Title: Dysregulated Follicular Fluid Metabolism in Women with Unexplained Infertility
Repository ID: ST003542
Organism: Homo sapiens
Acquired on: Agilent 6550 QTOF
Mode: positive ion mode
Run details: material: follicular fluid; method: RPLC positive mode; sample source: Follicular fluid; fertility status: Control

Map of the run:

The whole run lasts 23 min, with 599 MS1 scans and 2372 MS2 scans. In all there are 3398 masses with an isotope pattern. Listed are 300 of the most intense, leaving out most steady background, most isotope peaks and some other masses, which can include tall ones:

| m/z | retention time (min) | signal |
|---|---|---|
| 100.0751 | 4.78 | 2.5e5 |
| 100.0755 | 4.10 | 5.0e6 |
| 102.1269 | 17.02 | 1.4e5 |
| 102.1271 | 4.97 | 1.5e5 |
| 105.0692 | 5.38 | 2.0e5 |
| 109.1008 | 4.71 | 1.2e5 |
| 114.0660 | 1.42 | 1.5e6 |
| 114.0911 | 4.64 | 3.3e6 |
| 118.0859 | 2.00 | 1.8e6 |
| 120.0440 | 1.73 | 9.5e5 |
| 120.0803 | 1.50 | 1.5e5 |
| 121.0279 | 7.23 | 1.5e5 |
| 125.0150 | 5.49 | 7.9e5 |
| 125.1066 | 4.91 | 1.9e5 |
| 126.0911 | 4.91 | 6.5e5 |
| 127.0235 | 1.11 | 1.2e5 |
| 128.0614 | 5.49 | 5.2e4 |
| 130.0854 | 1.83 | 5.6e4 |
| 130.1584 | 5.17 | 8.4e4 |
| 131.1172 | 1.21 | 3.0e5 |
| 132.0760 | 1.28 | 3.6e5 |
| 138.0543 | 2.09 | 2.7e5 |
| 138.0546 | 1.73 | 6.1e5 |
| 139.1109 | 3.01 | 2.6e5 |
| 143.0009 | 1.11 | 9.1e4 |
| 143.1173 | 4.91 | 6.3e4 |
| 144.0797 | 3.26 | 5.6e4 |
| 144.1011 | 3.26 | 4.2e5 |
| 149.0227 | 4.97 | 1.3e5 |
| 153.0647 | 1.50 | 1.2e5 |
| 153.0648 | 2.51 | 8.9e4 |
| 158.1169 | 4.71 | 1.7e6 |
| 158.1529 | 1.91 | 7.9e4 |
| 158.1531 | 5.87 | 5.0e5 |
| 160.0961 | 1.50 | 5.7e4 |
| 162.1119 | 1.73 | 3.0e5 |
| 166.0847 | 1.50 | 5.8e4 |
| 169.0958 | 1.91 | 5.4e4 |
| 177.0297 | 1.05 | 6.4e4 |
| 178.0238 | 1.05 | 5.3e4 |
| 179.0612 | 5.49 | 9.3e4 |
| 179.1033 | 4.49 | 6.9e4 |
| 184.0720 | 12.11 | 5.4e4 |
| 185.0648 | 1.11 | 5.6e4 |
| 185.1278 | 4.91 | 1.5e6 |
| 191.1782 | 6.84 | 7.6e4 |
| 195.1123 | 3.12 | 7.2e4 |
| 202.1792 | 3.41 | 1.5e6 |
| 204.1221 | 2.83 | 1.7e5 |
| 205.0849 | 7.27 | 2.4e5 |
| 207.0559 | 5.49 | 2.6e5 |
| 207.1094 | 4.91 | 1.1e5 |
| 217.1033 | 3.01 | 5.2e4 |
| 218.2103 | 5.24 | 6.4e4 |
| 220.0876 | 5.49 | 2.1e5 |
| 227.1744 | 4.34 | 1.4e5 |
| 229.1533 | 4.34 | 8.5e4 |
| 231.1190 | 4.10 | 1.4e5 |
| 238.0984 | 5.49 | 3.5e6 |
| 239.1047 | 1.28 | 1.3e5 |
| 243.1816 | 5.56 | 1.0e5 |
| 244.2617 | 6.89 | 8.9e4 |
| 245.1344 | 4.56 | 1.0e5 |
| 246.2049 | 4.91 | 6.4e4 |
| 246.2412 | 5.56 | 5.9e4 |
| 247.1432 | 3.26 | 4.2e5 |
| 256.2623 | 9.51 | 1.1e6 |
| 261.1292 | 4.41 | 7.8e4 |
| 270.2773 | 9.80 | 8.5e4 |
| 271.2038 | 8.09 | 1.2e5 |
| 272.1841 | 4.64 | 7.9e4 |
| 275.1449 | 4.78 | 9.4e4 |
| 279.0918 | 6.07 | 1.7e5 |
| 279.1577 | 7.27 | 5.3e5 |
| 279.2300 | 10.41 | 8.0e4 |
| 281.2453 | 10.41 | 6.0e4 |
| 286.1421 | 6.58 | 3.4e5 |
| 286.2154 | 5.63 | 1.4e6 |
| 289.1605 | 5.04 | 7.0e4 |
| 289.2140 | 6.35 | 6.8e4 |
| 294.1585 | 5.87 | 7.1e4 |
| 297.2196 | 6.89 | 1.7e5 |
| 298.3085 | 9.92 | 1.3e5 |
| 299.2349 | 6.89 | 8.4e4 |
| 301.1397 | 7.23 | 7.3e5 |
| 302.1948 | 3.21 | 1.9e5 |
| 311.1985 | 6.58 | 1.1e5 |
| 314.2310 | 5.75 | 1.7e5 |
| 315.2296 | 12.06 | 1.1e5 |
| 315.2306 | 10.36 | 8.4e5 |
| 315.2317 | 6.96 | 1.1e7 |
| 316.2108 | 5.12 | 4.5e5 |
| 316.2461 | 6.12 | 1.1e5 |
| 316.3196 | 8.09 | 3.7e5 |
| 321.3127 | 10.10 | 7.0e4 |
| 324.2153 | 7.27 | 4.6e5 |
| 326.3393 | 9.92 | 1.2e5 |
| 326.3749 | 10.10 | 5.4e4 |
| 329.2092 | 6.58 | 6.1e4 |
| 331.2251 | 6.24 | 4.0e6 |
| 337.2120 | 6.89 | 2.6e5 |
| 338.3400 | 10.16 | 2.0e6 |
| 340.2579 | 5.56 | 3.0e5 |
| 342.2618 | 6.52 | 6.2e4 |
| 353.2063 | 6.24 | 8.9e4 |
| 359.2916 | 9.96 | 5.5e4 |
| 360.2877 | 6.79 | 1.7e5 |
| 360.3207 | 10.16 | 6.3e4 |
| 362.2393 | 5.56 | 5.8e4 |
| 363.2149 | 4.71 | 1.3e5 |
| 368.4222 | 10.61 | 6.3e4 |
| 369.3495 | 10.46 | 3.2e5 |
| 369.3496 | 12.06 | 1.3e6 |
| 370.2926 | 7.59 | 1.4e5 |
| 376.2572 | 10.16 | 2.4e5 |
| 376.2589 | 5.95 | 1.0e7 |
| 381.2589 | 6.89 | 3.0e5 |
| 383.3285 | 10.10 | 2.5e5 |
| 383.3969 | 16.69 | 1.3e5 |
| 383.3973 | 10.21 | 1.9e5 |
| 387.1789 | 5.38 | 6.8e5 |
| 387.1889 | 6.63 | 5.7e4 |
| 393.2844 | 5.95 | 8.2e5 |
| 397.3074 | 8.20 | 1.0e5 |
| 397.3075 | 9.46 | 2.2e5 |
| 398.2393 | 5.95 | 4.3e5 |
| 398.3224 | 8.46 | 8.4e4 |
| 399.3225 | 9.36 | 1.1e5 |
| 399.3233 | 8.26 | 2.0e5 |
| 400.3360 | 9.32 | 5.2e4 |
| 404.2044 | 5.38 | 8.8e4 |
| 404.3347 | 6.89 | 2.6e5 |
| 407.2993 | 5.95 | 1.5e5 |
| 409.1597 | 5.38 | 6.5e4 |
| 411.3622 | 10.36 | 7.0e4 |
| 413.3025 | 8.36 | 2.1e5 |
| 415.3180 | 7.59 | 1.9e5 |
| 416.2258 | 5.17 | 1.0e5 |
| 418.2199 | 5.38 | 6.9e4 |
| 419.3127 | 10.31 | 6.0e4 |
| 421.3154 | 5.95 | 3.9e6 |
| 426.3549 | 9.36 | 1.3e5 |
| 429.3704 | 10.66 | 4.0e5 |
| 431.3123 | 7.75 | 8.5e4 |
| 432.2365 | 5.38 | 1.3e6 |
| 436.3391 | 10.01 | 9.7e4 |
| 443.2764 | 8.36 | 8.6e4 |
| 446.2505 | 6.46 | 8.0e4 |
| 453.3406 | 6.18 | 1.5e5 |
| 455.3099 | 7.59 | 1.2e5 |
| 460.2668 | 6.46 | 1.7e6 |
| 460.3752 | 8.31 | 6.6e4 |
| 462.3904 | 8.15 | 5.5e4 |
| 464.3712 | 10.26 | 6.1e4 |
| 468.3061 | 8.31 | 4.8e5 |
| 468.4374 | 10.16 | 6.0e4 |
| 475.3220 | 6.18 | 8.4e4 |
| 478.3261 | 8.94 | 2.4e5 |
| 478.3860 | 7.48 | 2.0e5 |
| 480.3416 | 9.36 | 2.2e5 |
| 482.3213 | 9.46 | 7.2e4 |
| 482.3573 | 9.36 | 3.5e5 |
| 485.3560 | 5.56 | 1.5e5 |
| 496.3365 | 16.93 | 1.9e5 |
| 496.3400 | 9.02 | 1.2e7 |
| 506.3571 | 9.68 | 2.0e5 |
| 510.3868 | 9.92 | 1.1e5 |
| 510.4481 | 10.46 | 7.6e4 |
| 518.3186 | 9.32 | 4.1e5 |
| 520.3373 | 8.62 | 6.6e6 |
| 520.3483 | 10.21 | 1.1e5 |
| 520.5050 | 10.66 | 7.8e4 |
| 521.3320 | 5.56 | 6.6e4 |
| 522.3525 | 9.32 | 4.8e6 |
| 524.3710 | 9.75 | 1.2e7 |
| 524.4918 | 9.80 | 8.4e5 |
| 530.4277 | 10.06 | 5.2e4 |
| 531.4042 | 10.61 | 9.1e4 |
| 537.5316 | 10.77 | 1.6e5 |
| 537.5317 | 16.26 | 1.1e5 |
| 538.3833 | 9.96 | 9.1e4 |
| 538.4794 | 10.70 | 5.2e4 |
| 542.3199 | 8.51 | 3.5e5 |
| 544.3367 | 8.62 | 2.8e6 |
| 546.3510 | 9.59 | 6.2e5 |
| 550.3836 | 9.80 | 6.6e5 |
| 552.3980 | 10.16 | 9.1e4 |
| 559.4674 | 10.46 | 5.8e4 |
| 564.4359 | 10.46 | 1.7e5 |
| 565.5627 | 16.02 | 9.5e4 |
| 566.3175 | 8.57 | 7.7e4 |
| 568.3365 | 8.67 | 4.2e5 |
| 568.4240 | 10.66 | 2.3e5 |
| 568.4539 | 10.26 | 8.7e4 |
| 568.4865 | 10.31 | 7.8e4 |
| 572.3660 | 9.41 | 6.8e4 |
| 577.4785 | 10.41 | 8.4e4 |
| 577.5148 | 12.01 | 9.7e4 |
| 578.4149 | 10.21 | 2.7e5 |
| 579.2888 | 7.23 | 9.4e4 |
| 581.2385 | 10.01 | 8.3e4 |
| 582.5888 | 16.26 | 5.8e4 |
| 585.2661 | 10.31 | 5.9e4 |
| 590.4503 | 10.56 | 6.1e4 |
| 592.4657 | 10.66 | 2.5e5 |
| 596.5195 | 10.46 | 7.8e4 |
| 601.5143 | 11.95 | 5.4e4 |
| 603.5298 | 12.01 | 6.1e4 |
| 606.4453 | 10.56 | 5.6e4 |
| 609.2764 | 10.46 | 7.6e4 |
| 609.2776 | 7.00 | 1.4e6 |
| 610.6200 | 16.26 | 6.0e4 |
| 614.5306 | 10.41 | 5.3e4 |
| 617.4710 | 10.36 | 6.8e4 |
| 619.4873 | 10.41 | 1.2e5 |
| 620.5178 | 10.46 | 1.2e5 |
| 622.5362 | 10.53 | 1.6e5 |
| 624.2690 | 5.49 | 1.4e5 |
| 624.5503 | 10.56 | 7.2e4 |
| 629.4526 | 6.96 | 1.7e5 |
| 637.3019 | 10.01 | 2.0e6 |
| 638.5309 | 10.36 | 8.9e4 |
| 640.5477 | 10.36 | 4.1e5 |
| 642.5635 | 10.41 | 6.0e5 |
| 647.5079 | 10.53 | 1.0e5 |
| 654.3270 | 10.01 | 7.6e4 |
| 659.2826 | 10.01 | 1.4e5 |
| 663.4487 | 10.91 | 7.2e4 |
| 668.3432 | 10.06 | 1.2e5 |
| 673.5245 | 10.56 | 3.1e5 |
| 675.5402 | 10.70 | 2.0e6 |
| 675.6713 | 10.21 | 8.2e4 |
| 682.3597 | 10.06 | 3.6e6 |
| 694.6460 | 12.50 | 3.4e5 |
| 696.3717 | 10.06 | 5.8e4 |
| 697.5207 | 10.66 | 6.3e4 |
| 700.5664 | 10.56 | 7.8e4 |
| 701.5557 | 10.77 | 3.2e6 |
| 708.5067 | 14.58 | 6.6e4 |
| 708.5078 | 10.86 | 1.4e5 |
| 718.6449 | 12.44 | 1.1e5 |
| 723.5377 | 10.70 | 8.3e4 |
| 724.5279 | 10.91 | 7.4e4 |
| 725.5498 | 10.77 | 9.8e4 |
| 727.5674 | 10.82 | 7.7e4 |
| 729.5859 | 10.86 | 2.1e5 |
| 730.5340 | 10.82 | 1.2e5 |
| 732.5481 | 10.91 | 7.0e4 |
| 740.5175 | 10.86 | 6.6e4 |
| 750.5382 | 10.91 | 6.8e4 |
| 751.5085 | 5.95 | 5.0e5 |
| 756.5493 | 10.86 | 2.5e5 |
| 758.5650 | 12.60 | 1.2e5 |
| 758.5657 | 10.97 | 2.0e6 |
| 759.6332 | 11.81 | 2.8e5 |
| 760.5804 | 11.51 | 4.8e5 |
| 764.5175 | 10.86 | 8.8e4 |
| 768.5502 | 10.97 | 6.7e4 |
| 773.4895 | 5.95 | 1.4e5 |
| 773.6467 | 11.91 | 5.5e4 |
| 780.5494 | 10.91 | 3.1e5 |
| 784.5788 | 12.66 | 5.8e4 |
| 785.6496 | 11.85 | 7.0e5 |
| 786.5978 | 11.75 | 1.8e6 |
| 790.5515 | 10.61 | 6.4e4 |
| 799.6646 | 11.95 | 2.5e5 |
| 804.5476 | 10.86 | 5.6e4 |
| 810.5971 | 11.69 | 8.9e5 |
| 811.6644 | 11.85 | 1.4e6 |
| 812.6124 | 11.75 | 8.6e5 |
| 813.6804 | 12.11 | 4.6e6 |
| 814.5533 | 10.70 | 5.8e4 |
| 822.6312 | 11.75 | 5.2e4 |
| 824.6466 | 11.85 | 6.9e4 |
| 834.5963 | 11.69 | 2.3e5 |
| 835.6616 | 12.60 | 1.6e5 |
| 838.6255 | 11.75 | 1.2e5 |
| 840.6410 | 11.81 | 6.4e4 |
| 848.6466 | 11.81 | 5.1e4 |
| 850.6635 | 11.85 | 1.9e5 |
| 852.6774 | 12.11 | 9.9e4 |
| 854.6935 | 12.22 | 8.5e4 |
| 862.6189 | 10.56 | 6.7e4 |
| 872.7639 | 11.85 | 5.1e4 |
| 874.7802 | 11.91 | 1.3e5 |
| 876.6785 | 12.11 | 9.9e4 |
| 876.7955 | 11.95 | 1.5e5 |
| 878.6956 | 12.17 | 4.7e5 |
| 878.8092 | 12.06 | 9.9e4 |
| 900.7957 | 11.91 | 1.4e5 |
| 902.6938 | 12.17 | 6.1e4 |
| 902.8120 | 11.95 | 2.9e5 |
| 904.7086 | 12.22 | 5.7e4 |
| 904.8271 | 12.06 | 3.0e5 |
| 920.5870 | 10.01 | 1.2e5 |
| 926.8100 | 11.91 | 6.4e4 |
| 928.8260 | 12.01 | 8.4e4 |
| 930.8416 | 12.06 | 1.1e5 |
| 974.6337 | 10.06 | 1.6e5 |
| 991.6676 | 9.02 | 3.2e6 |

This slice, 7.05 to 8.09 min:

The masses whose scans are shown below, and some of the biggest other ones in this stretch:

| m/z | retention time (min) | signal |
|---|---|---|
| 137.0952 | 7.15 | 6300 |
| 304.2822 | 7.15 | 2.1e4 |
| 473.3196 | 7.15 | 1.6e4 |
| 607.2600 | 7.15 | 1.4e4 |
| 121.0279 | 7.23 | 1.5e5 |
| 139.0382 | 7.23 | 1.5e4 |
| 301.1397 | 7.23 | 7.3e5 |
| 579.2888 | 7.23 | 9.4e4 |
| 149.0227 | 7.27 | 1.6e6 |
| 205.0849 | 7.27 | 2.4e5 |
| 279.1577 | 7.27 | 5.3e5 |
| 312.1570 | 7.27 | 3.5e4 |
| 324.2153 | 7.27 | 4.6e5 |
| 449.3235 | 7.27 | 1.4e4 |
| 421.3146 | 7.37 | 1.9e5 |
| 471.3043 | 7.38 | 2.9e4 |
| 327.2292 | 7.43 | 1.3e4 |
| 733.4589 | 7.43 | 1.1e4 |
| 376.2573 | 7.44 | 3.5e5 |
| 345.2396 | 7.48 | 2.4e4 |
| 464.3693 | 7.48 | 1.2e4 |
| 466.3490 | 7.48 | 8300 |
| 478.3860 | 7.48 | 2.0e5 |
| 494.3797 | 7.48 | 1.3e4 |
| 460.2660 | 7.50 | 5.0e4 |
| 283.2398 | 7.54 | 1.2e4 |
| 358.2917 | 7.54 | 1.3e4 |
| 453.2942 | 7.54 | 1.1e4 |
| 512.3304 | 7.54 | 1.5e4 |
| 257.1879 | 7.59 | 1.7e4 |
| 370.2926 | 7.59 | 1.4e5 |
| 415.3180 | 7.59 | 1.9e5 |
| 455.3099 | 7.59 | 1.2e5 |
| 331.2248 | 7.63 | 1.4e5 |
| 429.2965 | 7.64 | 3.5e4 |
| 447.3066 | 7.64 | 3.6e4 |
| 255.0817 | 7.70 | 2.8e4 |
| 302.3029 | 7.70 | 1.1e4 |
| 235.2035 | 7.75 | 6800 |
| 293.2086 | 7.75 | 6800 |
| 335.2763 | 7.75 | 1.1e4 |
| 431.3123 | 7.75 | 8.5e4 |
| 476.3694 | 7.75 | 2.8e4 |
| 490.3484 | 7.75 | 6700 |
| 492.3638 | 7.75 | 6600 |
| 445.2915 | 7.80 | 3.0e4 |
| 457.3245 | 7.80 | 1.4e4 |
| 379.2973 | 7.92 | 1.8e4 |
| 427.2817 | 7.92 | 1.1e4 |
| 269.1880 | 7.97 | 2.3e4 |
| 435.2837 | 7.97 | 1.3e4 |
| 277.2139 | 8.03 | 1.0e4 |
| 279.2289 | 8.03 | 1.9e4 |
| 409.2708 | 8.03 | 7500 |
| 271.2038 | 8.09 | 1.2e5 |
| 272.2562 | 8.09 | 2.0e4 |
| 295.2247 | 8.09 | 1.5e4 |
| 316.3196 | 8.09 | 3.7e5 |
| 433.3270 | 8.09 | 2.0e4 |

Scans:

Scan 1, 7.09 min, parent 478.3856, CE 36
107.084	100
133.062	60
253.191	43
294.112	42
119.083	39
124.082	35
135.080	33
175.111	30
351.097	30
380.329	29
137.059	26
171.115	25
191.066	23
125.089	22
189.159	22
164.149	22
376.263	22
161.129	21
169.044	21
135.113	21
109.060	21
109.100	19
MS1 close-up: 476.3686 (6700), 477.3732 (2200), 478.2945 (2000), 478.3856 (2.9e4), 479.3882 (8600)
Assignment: Peaks explained: 380.329 C27H42N+, 175.111 C12H15O+, 135.080 C9H11O+. Tentative composition C29H52NO4+. Much of the strong signal is not assigned to this ion.

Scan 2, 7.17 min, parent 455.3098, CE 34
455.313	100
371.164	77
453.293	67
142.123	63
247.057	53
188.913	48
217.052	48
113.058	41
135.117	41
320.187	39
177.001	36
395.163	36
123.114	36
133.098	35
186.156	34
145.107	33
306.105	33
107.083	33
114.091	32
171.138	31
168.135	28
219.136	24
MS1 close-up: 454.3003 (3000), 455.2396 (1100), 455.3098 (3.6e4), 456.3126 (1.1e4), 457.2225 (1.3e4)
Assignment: Fragments with one fitting formula: 145.107 C5H13N4O+, 135.117 C10H15+, 114.091 C6H12NO+. No confident formula. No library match.

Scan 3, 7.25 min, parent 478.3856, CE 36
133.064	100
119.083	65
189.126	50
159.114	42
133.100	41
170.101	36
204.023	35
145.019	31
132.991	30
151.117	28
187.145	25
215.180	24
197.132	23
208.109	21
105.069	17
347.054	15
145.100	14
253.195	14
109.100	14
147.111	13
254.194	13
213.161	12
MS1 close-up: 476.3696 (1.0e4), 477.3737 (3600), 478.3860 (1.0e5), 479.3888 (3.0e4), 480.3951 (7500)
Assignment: Assigned product ions: 189.126 C13H17O+, 133.100 C10H13+, 133.064 C9H9O+. Tentative composition C29H52NO4+.

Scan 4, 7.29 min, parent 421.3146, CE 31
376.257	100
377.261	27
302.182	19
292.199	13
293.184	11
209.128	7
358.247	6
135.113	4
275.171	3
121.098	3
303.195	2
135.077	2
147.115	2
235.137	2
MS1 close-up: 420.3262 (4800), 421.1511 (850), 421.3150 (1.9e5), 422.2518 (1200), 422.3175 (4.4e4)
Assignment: Mass differences fit C2H7N to 376.257. Ranked ion formulas (unconfirmed): C23H41N4O3+, score 0.41. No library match.

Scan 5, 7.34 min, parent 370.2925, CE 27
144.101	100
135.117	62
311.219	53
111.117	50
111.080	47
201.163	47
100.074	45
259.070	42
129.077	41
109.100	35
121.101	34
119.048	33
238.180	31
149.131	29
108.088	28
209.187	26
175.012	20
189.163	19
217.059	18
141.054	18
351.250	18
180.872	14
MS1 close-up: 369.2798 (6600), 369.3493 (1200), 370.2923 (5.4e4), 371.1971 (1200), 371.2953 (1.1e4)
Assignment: Composition C21H40NO4+; not identified further.

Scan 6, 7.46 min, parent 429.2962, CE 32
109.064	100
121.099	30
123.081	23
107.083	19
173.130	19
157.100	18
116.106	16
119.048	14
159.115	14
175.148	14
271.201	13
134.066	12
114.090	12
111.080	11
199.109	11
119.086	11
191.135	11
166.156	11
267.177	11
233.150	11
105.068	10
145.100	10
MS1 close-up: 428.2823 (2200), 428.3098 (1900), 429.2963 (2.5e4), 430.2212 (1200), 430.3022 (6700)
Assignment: Composition C27H41O4+; not identified further.

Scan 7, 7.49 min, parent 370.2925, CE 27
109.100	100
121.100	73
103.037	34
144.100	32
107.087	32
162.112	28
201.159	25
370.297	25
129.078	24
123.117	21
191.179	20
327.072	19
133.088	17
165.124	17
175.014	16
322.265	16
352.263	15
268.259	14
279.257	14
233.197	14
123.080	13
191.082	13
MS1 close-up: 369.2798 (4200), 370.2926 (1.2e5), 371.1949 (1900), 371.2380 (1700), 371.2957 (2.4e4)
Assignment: Assigned ions: 191.179 C14H23+, 162.112 C7H16NO3+, 144.100 C7H14NO2+, 123.080 C8H11O+, 121.100 C9H13+, 109.100 C8H13+. Tentative composition C21H40NO4+.

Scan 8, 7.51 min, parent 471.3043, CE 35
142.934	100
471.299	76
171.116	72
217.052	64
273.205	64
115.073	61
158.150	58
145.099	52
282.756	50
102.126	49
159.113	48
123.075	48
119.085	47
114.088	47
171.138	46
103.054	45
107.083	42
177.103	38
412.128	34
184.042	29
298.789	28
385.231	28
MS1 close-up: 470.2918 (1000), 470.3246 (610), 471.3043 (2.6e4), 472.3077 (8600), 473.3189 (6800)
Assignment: Fragments with one fitting formula: 171.116 C13H15+, 119.085 C9H11+, 103.054 C8H7+. No confident formula. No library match.

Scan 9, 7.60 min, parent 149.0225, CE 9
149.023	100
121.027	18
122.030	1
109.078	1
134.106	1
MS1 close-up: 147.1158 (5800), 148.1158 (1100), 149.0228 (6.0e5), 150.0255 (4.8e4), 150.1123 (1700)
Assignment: Composition C8H5O3+; not identified further. May be an in-source fragment.

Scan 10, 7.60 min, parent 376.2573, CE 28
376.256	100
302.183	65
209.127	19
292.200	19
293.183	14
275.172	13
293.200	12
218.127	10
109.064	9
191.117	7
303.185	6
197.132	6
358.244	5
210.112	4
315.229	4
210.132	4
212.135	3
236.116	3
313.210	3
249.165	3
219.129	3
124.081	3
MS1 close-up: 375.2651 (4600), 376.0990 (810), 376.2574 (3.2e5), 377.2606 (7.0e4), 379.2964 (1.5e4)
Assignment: Tentative composition C21H34N3O3+.

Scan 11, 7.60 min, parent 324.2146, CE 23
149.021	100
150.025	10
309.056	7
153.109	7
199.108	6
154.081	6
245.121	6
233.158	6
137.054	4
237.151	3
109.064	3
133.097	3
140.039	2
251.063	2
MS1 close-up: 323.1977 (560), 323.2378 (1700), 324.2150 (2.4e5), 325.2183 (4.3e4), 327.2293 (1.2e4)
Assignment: Composition C18H30NO4+; not identified further. Likely class: Benzene and substituted derivatives.

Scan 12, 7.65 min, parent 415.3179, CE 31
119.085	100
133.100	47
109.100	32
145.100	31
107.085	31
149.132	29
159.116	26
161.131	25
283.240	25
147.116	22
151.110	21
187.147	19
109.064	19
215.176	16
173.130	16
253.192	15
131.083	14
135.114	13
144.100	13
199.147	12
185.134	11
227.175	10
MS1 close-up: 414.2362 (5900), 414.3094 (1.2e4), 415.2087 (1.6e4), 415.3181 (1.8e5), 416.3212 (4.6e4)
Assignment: C27H43O3+; most likely C27H42O3 as [M+H]+. No structure assigned.
Candidates for C27H42O3 [M+H]+, with the chance of each: Smilagenone, CC1CCC2(OC1)OC1CC3C4CCC5CC(=O)CCC5(C)C4CCC3(C)C1C2C: 0.15 | CC1CCC2(OC1)OC1CC3C4CCC5CCCCC5(C)C4C(=O)CC3(C)C1C2C: 0.04 | not listed: 0.81

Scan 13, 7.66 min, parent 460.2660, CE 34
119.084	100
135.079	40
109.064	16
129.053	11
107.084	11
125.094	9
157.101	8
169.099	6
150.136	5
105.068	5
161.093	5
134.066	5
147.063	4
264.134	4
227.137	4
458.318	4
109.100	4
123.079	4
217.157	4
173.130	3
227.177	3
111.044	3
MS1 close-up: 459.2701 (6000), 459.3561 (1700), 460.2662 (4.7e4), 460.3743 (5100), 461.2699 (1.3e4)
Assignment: Peaks explained: 135.079 C9H11O+, 119.084 C9H11+, 109.064 C7H9O+. Composition C26H38NO6+; not identified further.

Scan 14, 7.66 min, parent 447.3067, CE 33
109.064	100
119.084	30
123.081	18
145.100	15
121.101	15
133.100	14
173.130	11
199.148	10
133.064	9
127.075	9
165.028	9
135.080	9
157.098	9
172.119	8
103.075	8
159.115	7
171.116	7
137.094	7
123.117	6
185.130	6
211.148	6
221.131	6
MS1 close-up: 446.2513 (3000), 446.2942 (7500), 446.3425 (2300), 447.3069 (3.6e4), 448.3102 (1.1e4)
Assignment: Assigned ions: 145.100 C11H13+, 119.084 C9H11+, 109.064 C7H9O+. Tentative composition C27H43O5+.

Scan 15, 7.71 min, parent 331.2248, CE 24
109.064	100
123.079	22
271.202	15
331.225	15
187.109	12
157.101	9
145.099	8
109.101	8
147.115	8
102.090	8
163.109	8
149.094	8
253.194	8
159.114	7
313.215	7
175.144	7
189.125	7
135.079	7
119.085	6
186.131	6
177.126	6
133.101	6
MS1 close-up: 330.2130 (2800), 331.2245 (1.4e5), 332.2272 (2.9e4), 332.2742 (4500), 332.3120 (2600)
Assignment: Assigned ions: 157.101 C12H13+, 149.094 C10H13O+, 147.115 C11H15+, 123.079 C8H11O+, 109.101 C8H13+, 109.064 C7H9O+. Composition C21H31O3+; not identified further. Likely class: Steroids and steroid derivatives.

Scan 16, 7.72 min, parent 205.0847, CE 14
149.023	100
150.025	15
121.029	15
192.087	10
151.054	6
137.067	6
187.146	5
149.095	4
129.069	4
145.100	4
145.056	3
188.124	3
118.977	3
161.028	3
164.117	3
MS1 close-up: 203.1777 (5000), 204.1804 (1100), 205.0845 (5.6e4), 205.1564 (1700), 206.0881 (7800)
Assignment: Composition C12H13O3+; not identified further.

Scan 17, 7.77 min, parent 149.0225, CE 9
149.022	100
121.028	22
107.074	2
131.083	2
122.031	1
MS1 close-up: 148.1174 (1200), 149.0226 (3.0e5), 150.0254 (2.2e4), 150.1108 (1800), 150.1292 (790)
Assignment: Composition C8H5O3+; not identified further.

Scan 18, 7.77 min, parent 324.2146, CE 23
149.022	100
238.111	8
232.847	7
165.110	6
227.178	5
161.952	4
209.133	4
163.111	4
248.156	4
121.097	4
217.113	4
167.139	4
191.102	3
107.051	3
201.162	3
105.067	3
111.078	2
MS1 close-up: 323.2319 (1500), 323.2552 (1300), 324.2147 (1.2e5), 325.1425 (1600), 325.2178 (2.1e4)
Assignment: Composition C18H30NO4+; not identified further. Likely class: Benzene and substituted derivatives.

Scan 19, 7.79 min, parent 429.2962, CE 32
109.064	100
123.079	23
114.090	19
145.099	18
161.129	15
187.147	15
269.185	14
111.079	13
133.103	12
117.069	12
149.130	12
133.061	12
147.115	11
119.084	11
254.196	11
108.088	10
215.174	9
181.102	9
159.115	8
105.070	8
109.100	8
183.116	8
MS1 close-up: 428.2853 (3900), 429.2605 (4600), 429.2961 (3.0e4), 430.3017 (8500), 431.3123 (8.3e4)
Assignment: Tentative composition C27H41O4+.

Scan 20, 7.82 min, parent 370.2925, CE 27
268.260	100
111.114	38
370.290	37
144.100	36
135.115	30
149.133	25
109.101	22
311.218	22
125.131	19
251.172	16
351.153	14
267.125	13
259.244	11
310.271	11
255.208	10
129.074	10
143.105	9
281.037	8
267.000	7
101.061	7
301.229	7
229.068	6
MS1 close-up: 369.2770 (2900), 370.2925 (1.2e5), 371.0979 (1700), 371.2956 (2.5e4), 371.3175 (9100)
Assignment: Assigned product ions: 268.260 C17H34NO+, 144.100 C7H14NO2+. Composition C21H40NO4+; not identified further.

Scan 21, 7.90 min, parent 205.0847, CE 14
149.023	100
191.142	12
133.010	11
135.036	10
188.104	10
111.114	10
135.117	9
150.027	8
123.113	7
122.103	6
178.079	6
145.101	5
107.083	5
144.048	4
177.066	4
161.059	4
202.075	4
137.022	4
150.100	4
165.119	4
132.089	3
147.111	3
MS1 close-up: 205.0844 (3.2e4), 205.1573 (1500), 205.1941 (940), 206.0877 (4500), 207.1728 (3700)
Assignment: Mass differences fit C4H8 to 149.023. Tentative composition C12H13O3+.

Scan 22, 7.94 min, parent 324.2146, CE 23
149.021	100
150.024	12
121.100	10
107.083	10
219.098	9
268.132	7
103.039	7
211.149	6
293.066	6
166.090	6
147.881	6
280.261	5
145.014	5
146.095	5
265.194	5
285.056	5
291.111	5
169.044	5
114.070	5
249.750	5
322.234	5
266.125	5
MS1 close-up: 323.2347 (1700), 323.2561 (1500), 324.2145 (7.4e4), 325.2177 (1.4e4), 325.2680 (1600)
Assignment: Tentatively Dipentyl phthalate, CCCCCOC(=O)c1ccccc1C(=O)OCCCCC or a related isomer (C18H26O4, [M+NH4]+). Likely class: Benzene and substituted derivatives.
Candidates for C18H26O4 [M+NH4]+, with the chance of each: Dipentyl phthalate, CCCCCOC(=O)c1ccccc1C(=O)OCCCCC: 0.34 | Diisopentyl phthalate, CC(C)CCOC(=O)c1ccccc1C(=O)OCCC(C)C: 0.03 | not listed: 0.63

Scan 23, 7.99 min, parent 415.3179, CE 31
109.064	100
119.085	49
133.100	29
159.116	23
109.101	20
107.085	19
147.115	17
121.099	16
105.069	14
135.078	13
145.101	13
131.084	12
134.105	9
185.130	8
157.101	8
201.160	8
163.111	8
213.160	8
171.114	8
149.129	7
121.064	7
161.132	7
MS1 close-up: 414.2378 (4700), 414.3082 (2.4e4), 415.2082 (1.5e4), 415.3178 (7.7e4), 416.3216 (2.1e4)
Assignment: Assigned product ions: 133.100 C10H13+, 119.085 C9H11+, 109.064 C7H9O+. C27H43O3+; most likely C27H42O3 as [M+H]+. No structure assigned. Likely class: Steroids and steroid derivatives.

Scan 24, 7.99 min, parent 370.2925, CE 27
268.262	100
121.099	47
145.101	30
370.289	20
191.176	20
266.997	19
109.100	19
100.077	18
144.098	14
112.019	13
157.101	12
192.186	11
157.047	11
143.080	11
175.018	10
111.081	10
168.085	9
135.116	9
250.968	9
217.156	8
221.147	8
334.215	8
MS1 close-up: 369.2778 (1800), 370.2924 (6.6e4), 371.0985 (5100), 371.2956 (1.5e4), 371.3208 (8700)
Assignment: Tentative composition C21H40NO4+.

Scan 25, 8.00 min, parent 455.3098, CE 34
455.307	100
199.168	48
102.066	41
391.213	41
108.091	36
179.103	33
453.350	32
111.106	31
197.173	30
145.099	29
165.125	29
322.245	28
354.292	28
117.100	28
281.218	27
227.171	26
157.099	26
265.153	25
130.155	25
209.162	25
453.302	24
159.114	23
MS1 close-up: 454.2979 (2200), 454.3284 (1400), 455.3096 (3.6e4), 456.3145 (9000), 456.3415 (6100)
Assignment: No confident formula. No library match.

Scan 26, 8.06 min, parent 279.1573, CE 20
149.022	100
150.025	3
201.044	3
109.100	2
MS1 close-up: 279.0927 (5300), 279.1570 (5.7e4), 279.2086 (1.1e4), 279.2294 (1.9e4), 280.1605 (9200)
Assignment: C16H23O4+; most likely C16H22O4 as [M+H]+. No structure assigned. Likely class: Benzene and substituted derivatives.

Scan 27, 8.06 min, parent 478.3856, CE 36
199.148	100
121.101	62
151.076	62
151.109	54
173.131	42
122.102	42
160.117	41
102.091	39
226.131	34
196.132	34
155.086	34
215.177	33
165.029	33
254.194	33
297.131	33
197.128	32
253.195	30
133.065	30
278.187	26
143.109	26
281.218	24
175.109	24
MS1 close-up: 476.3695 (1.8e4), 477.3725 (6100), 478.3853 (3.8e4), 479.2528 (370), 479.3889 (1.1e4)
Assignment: Tentative composition C29H52NO4+. Much of the strong signal is not assigned to this ion.

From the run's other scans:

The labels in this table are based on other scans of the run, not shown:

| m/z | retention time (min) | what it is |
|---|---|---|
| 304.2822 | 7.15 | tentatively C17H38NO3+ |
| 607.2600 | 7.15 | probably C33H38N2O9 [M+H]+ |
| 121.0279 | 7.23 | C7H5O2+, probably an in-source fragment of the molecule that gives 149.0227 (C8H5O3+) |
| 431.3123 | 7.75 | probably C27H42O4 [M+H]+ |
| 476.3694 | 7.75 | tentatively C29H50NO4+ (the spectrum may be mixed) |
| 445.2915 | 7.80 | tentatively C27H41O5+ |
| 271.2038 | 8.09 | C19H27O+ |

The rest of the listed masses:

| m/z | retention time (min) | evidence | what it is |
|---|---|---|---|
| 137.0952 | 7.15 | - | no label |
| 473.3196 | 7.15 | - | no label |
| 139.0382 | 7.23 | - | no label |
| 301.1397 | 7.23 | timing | probably [M+Na]+ of the molecule that gives 279.1577 (C16H22O4) |
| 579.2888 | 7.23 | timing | probably [2M+Na]+ of the molecule that gives 279.1577 (C16H22O4) |
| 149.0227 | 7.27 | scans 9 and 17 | C8H5O3+ |
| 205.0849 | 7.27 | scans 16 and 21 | C12H13O3+ |
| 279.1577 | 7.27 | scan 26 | probably C16H22O4 [M+H]+ |
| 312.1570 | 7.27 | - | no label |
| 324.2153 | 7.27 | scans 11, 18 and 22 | tentatively Dipentyl phthalate or an isomer, C18H26O4 [M+NH4]+, usually a lab contaminant |
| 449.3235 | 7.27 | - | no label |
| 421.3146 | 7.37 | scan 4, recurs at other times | no label (perhaps background, or a peak's tail) |
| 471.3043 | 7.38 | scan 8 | no label |
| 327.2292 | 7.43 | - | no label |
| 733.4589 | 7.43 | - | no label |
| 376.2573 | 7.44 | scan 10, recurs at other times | tentatively C21H34N3O3+ (perhaps background, or a peak's tail) |
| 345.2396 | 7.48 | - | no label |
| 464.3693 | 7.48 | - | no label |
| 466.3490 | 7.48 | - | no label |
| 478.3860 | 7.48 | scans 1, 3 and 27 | tentatively C29H52NO4+ (the spectrum may be mixed) |
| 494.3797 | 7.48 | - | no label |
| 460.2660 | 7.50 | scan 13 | C26H38NO6+ |
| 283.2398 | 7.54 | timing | probably an in-source fragment of the molecule that gives 415.3180 (C27H42O3) |
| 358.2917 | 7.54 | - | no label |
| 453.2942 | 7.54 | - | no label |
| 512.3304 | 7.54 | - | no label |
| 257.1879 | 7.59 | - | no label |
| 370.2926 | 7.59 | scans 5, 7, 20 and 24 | C21H40NO4+ |
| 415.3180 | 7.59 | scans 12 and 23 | probably C27H42O3 [M+H]+ |
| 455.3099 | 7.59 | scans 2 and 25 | no label |
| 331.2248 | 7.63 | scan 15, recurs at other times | C21H31O3+ (perhaps background, or a peak's tail) |
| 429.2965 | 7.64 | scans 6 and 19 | C27H41O4+ |
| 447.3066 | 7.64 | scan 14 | tentatively C27H43O5+ |
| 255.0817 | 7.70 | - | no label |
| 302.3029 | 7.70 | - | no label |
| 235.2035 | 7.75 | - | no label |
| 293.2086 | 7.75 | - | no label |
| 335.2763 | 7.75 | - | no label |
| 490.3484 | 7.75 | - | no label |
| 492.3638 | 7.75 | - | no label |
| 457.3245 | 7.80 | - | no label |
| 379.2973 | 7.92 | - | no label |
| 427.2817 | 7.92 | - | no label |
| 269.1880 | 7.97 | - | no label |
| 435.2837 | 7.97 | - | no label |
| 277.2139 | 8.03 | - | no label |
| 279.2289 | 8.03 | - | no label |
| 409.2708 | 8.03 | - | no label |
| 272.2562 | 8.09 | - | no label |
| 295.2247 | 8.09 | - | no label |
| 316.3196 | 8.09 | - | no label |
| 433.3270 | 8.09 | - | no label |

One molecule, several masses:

- At 7.27 min, 3 masses probably come from one molecule, C16H22O4: 279.1577 [M+H]+, 301.1397 [M+Na]+ and 579.2888 [2M+Na]+.
- At 7.59 min, 2 masses probably come from one molecule, C27H42O3: 415.3180 [M+H]+ and 283.2398 fragment.